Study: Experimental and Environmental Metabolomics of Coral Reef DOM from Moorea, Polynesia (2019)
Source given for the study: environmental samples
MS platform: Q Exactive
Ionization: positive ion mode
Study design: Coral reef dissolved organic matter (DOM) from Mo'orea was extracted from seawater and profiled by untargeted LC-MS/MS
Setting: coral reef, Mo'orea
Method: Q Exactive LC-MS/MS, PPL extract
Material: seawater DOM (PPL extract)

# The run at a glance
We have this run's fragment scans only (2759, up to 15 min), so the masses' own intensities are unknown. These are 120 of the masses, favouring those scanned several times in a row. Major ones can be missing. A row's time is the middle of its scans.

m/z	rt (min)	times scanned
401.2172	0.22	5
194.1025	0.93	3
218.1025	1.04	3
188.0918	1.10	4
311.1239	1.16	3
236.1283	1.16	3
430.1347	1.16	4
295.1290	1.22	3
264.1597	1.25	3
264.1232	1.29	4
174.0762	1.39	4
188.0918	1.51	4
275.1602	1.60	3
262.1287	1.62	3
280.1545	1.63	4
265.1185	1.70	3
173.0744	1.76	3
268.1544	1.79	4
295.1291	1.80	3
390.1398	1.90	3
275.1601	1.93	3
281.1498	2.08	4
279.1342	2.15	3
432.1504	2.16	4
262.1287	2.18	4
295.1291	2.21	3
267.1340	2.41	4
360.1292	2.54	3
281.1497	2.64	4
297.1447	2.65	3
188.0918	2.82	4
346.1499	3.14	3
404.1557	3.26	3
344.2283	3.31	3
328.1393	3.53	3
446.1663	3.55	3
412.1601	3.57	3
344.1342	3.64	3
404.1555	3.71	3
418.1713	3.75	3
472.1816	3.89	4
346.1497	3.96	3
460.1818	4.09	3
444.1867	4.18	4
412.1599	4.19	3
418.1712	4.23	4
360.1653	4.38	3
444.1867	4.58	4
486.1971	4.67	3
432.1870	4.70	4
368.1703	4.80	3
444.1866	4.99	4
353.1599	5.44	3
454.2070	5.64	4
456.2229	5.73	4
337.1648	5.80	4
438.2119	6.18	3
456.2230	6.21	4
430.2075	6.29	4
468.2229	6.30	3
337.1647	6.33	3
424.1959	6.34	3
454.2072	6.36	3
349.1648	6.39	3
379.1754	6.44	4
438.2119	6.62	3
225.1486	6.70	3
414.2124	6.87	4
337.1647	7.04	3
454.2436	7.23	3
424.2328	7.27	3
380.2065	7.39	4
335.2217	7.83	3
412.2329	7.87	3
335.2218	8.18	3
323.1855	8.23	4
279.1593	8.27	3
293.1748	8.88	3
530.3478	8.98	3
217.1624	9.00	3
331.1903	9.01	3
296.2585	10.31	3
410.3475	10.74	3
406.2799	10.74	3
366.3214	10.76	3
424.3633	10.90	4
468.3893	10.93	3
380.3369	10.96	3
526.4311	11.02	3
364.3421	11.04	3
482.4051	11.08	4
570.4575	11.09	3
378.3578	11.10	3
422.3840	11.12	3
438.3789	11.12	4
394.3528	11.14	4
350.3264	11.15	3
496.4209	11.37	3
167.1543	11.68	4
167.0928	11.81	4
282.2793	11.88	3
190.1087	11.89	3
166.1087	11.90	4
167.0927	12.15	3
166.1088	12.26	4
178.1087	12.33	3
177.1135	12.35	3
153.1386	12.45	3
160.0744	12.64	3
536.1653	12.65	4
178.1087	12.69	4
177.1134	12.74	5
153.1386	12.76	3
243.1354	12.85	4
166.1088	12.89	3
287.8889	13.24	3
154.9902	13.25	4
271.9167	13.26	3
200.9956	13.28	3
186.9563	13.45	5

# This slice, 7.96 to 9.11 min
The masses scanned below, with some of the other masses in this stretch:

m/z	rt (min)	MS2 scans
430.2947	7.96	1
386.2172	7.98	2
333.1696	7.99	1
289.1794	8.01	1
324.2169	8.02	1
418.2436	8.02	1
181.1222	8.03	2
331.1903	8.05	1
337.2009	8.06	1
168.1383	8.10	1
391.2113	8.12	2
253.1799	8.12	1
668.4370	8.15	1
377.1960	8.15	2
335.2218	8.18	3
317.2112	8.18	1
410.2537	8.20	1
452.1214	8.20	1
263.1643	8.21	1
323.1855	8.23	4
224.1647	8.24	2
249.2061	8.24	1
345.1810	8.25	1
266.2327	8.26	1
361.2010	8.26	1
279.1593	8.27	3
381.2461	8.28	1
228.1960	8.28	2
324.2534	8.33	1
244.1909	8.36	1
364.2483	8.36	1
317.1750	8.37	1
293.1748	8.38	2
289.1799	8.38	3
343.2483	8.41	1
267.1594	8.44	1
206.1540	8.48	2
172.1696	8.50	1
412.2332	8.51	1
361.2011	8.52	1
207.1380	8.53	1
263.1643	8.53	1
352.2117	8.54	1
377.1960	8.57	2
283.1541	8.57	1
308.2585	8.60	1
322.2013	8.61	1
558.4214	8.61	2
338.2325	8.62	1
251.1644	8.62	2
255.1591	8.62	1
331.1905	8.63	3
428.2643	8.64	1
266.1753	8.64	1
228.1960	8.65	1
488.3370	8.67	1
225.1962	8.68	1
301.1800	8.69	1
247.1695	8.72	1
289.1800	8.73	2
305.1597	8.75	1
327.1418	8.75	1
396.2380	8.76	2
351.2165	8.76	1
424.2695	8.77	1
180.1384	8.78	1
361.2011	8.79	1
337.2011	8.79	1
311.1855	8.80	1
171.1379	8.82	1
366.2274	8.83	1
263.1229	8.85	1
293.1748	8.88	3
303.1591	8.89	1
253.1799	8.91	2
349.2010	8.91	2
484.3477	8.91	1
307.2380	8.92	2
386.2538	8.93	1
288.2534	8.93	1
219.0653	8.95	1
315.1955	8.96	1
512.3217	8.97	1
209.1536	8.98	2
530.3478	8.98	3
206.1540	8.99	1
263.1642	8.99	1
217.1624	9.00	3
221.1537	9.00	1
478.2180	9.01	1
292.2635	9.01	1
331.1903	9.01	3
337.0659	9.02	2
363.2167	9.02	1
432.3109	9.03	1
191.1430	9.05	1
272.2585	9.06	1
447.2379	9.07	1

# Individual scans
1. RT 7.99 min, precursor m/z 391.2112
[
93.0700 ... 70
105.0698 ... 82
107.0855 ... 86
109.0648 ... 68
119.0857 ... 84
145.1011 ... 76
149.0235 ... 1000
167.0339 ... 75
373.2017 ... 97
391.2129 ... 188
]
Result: Ion formula C22H31O6+; adduct and structure open. This scan alone may not settle the call.

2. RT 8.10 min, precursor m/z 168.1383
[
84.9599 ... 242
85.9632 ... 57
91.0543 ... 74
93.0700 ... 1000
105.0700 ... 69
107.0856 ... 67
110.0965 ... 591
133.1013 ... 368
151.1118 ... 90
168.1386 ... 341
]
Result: Ion formula C10H18NO+; adduct and structure open.

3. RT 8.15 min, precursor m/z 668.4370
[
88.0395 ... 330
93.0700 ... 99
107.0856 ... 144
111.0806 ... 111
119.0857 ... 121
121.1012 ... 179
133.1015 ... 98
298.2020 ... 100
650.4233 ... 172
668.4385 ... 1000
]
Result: Ion formula C36H62NO10+; adduct and structure open.

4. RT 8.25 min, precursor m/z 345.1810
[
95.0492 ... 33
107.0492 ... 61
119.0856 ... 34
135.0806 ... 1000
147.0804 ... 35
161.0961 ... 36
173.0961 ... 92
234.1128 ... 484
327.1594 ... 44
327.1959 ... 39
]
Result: Ion formula C19H25N2O4+; adduct and structure open.

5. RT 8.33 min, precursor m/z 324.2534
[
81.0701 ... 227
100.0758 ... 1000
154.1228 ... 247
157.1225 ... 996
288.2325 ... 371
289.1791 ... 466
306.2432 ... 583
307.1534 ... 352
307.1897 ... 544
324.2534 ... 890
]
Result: Ion formula C19H34NO3+; adduct and structure open.

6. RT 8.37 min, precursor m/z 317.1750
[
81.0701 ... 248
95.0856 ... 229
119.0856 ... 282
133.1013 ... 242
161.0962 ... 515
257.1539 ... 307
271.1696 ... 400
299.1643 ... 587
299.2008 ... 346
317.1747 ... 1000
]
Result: Ion formula C19H25O4+; adduct and structure open.

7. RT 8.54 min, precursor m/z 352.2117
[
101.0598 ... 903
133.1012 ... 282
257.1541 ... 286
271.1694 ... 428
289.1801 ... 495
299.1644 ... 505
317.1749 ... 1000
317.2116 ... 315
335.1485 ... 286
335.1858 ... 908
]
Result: Ion C19H30NO5+, likely [M+NH4]+ of C19H26O5; structure open.

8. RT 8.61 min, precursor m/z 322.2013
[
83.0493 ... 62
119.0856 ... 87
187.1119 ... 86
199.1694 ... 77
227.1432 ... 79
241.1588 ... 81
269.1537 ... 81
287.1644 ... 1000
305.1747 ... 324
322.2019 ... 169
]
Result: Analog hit: Psilostachyin B | C=C1C(=O)OC2C1CCC(C)=C1CCC(=O)OC12C | [M+NH4]+ | delta +42.0470 | +C3H6. (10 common, 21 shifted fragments) Likely C18H24O4, observed as [M+NH4]+. The scaffold is a hypothesis.

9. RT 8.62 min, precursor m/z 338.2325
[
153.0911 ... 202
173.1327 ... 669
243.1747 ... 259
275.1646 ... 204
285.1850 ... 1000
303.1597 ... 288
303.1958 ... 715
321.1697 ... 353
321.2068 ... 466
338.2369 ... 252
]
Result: Ion C19H32NO4+, likely [M+NH4]+ of C19H28O4; structure open.
Structure candidates for C19H28O4 [M+NH4]+, most likely first:
  CC12COC(=O)CC1CCC1C2C(=O)CC2(C)C1CCC2(C)O, p=0.07
  CC12CCC3C(CC4OC45CC(O)CCC35C)C1CC(=O)OC2, p=0.04
  not listed, p=0.89

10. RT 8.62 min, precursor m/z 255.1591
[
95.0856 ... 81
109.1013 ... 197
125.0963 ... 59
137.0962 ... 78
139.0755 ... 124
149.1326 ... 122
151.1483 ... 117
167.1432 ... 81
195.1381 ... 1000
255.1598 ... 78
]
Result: Ion formula C14H23O4+; adduct and structure open.

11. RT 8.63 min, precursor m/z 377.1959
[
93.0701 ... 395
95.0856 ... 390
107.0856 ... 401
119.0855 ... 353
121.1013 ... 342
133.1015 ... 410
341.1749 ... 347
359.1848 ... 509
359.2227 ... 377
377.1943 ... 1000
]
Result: Ion C21H29O6+, likely [M+H]+ of C21H28O6; structure open.

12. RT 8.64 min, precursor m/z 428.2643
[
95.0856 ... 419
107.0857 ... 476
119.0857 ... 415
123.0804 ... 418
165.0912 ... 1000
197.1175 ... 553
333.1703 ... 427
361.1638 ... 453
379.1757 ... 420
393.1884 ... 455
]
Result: Ion formula C22H38NO7+; adduct and structure open. This ion alone may not settle the call.

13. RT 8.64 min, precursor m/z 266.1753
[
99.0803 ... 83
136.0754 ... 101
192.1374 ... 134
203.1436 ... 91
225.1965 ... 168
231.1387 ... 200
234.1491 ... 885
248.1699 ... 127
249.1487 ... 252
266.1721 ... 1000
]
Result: Mass differences fit NH3 to 249.1487, CH4O to 234.1491, H2O + NH3 to 231.1387. Low-mass fragments fit 136.0754 C8H10NO+, 99.0803 C6H11O+. Formula candidates: C15H24NO3+ 0.90.

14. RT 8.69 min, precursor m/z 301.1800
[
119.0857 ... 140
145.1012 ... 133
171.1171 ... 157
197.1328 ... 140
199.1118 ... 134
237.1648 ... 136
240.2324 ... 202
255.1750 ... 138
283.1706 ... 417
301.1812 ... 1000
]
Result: Mass differences fit H2O to 283.1706, CH2O2 to 255.1750, CH2O2 + H2O to 237.1648. Ion formula C19H25O3+; adduct and structure open.

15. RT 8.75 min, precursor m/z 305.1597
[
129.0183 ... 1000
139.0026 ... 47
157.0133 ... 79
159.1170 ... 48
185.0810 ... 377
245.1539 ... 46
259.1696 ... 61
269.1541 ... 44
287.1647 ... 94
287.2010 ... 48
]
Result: Tentatively 1,3-Dibutyl citrate, CCCCOC(=O)CC(O)(CC(=O)OCCCC)C(=O)O or a related isomer (C14H24O7, [M+H]+). Class: Carboxylic acids and derivatives.

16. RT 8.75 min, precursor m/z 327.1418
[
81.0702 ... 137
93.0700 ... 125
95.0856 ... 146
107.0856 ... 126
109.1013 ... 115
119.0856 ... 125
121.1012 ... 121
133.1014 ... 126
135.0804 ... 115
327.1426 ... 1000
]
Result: Elutes with scan 15, and together they fit one molecule, C14H24O7, as [M+H]+ there and [M+Na]+ here. That would make the ion C14H24NaO7+.

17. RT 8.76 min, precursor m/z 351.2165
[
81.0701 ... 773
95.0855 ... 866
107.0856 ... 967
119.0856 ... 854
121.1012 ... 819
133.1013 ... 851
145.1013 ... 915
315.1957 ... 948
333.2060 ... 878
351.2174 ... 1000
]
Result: Ion formula C20H31O5+; adduct and structure open.

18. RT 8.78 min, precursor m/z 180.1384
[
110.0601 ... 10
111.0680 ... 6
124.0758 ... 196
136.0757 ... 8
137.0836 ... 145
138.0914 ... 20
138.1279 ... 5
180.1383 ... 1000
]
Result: Ion formula C11H18NO+; adduct and structure open.

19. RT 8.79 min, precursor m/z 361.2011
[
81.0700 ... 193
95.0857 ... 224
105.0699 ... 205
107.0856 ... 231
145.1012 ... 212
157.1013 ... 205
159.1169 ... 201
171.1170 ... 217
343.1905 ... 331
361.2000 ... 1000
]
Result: Ion formula C21H29O5+; adduct and structure open.

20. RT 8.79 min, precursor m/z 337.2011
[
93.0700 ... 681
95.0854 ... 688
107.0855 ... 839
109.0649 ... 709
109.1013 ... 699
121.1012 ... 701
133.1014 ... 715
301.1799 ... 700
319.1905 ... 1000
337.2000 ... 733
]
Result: Ion C19H29O5+, likely [M+H]+ of C19H28O5; structure open.

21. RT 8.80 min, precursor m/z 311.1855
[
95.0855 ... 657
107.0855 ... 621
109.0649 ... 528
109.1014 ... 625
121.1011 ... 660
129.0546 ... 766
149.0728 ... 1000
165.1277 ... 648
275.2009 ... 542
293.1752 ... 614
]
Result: Mass differences fit H2O to 293.1752, C6H10O4 to 165.1277. Ion formula probably C17H27O5+.
Structure candidates for C17H26O5 [M+H]+, most likely first:
  Botrydial, CC(=O)OC1CC(C)C(C=O)C2(O)C1C(C)(C)CC2(C)C=O, p=0.31
  10-Oxo-dihydrobotrydial, CC(=O)OC1CC(C)C2C(=O)OCC3(C)CC(C)(C)C1C23O, p=0.06
  10-dehydroxy dihydrobotrydialone, CC(=O)OC1CC(C)C2COC(=O)C3(C)CC(C)(C)C1C23O, p=0.03
  not listed, p=0.60

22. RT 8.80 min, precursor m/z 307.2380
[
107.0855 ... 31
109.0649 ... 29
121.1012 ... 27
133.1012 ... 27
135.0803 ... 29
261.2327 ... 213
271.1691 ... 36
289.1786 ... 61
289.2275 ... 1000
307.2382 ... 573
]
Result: Ion C18H31N2O2+, likely [M+H]+ of C18H30N2O2; structure open.

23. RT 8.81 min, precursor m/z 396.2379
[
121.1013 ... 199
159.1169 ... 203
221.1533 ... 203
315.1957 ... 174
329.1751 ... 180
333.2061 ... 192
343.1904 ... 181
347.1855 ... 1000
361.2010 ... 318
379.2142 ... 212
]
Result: Ion C21H34NO6+, likely [M+NH4]+ of C21H30O6; structure open.

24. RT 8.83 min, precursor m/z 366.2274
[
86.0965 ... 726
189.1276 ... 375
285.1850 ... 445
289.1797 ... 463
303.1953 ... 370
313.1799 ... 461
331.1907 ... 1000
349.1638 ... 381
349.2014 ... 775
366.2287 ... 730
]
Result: Ion formula C20H32NO5+; adduct and structure open.

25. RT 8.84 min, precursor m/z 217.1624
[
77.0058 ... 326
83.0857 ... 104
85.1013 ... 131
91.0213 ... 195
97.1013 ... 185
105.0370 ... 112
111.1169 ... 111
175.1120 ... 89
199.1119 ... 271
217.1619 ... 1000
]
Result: Ion C12H25OS+, likely [M+H]+ of C12H24OS; structure open.

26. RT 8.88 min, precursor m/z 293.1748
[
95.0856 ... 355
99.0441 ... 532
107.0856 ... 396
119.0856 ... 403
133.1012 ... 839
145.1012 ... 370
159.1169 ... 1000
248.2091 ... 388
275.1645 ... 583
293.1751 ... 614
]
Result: Ion formula C17H25O4+; adduct and structure open.

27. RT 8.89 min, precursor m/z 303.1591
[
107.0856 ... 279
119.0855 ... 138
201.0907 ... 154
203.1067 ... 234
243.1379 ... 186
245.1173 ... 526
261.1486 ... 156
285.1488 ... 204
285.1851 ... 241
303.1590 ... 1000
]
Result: Ion formula C18H23O4+; adduct and structure open.

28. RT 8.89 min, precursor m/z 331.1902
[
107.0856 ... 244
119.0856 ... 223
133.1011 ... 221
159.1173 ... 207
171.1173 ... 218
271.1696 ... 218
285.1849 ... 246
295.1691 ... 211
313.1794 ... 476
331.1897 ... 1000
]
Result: Ion formula C20H27O4+; adduct and structure open.

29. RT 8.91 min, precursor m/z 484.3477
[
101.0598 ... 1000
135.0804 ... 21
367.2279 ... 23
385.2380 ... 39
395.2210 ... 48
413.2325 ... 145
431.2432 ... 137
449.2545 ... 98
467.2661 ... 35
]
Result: Ion C23H50NO9+, likely [M+NH4]+ of C23H46O9; structure open.

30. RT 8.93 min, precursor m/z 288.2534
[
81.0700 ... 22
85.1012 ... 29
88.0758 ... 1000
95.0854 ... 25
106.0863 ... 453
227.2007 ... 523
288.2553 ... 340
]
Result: C16H33NO3, seen as [M+H]+. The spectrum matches Lauryl diethanolamide, CCCCCCCCCCCC(=O)N(CCO)CCO (MSI level 2). The spectrum does not place double bonds or branches. Class: Fatty Acyls.

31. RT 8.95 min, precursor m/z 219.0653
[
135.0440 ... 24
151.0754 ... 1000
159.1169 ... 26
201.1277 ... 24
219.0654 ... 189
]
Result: Ion formula probably C12H11O4+.

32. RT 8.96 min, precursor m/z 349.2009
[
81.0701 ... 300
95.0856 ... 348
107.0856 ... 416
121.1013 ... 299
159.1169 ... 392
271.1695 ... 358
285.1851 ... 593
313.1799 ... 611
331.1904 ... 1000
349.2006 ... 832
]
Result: Ion C20H29O5+, likely [M+H]+ of C20H28O5; structure open.

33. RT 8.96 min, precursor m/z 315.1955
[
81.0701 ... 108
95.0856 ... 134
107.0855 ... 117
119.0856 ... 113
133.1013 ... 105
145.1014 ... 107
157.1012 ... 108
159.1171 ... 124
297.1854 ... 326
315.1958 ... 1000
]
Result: Ion formula C20H27O3+; adduct and structure open.

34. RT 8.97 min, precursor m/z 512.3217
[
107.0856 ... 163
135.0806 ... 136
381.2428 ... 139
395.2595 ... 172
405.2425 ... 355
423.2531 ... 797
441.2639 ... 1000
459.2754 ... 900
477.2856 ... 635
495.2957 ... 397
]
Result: Ion C27H46NO8+, likely [M+NH4]+ of C27H42O8; structure open.

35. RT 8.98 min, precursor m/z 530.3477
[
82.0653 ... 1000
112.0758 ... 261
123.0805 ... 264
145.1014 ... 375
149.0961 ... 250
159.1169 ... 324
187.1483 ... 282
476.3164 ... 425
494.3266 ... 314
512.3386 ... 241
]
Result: Ion formula C31H48NO6+; adduct and structure open.

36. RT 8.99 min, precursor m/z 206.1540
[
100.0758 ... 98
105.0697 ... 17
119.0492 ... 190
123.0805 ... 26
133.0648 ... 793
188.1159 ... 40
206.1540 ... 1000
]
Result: Ion C13H20NO+, likely [M+H]+ of C13H19NO; structure open. Class: Benzene and substituted derivatives.

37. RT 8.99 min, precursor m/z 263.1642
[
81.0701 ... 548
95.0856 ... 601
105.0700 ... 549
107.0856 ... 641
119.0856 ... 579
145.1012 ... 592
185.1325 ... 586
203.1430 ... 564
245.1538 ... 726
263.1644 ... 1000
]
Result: Level 3: related to the [M+H]+ ion of Damsin, C=C1C(=O)OC2C1CCC(C)C1CCC(=O)C12C, with +CH2 (+14.0157 Da). 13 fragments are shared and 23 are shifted. Formula C16H22O3, [M+H]+. Most simply one more CH2 (methylated form or homolog), position undetermined. The formula is firmer than the structure.

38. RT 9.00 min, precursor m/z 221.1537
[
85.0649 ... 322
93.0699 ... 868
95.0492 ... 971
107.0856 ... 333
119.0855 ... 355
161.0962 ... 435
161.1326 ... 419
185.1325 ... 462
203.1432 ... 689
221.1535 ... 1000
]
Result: Ion formula C14H21O2+; adduct and structure open.

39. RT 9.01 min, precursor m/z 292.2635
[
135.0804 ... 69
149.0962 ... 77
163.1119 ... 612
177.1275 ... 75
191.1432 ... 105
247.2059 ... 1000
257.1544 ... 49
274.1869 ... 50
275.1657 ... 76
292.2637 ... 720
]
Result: Ion formula C19H34NO+; adduct and structure open. Class: Benzene and substituted derivatives.

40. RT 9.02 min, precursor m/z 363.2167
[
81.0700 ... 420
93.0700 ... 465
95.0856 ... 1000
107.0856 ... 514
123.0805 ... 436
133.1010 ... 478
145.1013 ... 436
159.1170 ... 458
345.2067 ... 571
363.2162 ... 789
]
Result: Ion C21H31O5+, likely [M+H]+ of C21H30O5; structure open.

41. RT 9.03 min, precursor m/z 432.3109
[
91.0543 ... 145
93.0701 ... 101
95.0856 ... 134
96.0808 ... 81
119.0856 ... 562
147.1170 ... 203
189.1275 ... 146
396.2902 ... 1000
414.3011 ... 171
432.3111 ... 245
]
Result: Ion formula C26H42NO4+; adduct and structure open.

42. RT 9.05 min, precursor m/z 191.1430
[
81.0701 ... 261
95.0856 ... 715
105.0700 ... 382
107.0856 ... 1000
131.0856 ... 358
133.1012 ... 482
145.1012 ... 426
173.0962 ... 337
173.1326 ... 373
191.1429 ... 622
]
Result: Ion formula C13H19O+; adduct and structure open.

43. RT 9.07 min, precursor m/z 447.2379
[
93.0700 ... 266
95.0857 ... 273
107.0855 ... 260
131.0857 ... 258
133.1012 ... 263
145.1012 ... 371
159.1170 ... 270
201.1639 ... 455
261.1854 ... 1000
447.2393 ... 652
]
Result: Ion formula C25H35O7+; adduct and structure open.

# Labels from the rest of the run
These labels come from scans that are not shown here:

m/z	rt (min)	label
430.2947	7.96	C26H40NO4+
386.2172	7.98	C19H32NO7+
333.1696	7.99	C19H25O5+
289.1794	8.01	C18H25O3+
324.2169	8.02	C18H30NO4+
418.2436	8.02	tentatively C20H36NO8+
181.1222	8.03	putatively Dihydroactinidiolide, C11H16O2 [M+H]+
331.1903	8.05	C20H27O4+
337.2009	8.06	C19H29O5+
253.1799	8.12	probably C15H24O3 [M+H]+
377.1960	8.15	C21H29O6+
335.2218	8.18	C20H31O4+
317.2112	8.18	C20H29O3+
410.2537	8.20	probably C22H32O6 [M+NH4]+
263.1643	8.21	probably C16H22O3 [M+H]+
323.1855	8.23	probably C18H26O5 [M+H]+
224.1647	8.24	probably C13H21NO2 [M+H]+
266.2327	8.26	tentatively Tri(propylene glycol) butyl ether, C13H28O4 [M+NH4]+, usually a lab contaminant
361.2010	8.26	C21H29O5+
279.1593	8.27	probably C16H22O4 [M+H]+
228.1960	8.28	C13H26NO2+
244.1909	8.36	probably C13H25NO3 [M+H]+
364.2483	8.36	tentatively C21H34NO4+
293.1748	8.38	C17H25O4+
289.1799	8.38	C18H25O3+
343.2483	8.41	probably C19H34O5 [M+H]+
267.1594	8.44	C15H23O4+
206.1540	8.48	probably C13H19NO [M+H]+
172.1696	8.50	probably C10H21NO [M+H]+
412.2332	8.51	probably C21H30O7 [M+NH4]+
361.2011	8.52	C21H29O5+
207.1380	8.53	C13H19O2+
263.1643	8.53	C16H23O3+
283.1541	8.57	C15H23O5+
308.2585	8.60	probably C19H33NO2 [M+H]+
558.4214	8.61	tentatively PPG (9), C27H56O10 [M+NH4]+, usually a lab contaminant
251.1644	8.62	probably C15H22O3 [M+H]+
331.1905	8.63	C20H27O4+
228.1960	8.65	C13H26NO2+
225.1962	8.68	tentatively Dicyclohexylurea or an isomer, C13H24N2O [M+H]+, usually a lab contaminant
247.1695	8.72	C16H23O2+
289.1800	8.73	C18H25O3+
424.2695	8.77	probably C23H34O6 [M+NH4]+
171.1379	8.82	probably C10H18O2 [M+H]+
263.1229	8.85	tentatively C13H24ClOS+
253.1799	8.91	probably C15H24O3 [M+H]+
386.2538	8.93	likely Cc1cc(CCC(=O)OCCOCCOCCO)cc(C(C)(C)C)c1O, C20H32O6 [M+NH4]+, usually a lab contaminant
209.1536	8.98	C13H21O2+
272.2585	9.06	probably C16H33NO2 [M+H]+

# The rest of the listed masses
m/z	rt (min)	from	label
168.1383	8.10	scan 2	C10H18NO+
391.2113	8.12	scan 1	probably C22H31O6+
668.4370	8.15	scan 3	C36H62NO10+
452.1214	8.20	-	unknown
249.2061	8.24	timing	probably [M+H]+ of the molecule that gives 266.2327 (tentatively Tri(propylene glycol) butyl ether), usually a lab contaminant
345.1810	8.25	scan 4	C19H25N2O4+
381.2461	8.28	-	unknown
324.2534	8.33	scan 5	C19H34NO3+
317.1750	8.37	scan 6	C19H25O4+
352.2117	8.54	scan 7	probably C19H26O5 [M+NH4]+
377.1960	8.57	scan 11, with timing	probably [M+H-H2O]+ of the molecule that gives 412.2332 (C21H30O7)
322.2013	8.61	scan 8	probably C18H24O4 [M+NH4]+
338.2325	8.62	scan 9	probably C19H28O4 [M+NH4]+
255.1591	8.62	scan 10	C14H23O4+
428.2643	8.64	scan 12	probably C22H38NO7+
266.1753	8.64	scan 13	unknown
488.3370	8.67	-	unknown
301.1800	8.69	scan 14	C19H25O3+
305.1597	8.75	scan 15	tentatively 1,3-Dibutyl citrate or an isomer, C14H24O7 [M+H]+, usually a lab contaminant
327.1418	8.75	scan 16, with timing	probably [M+Na]+ of the molecule that gives 305.1597 (tentatively 1,3-Dibutyl citrate or an isomer), usually a lab contaminant
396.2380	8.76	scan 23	probably C21H30O6 [M+NH4]+
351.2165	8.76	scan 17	C20H31O5+
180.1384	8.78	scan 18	C11H18NO+
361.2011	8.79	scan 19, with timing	probably [M+H-H2O]+ of the molecule that gives 396.2380 (C21H30O6)
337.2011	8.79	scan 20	probably C19H28O5 [M+H]+
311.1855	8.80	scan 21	tentatively C17H27O5+
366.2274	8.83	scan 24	C20H32NO5+
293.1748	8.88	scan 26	C17H25O4+
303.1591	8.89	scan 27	C18H23O4+
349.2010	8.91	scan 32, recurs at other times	probably C20H28O5 [M+H]+ (perhaps background, or a peak's tail)
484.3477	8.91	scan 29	probably C23H46O9 [M+NH4]+
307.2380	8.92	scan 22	probably C18H30N2O2 [M+H]+
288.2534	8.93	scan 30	putatively Lauryl diethanolamide or an isomer, C16H33NO3 [M+H]+, usually a lab contaminant
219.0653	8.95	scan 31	tentatively C12H11O4+
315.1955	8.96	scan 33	C20H27O3+
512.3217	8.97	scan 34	probably C27H42O8 [M+NH4]+
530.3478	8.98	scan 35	C31H48NO6+
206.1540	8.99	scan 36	probably C13H19NO [M+H]+
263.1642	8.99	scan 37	probably C16H22O3 [M+H]+
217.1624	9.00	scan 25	probably C12H24OS [M+H]+
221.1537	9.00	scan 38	C14H21O2+
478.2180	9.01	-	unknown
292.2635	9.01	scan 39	C19H34NO+
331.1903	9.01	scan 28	C20H27O4+
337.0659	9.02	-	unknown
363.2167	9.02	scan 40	probably C21H30O5 [M+H]+
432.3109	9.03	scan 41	C26H42NO4+
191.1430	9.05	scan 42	C13H19O+
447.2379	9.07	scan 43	C25H35O7+

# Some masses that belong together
- At 8.26 min, 2 masses probably come from one molecule, tentatively Tri(propylene glycol) butyl ether (C13H28O4), usually a lab contaminant: 266.2327 [M+NH4]+ and 249.2061 [M+H]+.
- At 8.51 min, 2 masses probably come from one molecule, C21H30O7: 412.2332 [M+NH4]+ and 377.1960 [M+H-H2O]+.
- At 8.75 min, 2 masses probably come from one molecule, tentatively 1,3-Dibutyl citrate or an isomer (C14H24O7), usually a lab contaminant: 305.1597 [M+H]+ and 327.1418 [M+Na]+.
- At 8.76 min, 2 masses probably come from one molecule, C21H30O6: 396.2380 [M+NH4]+ and 361.2011 [M+H-H2O]+.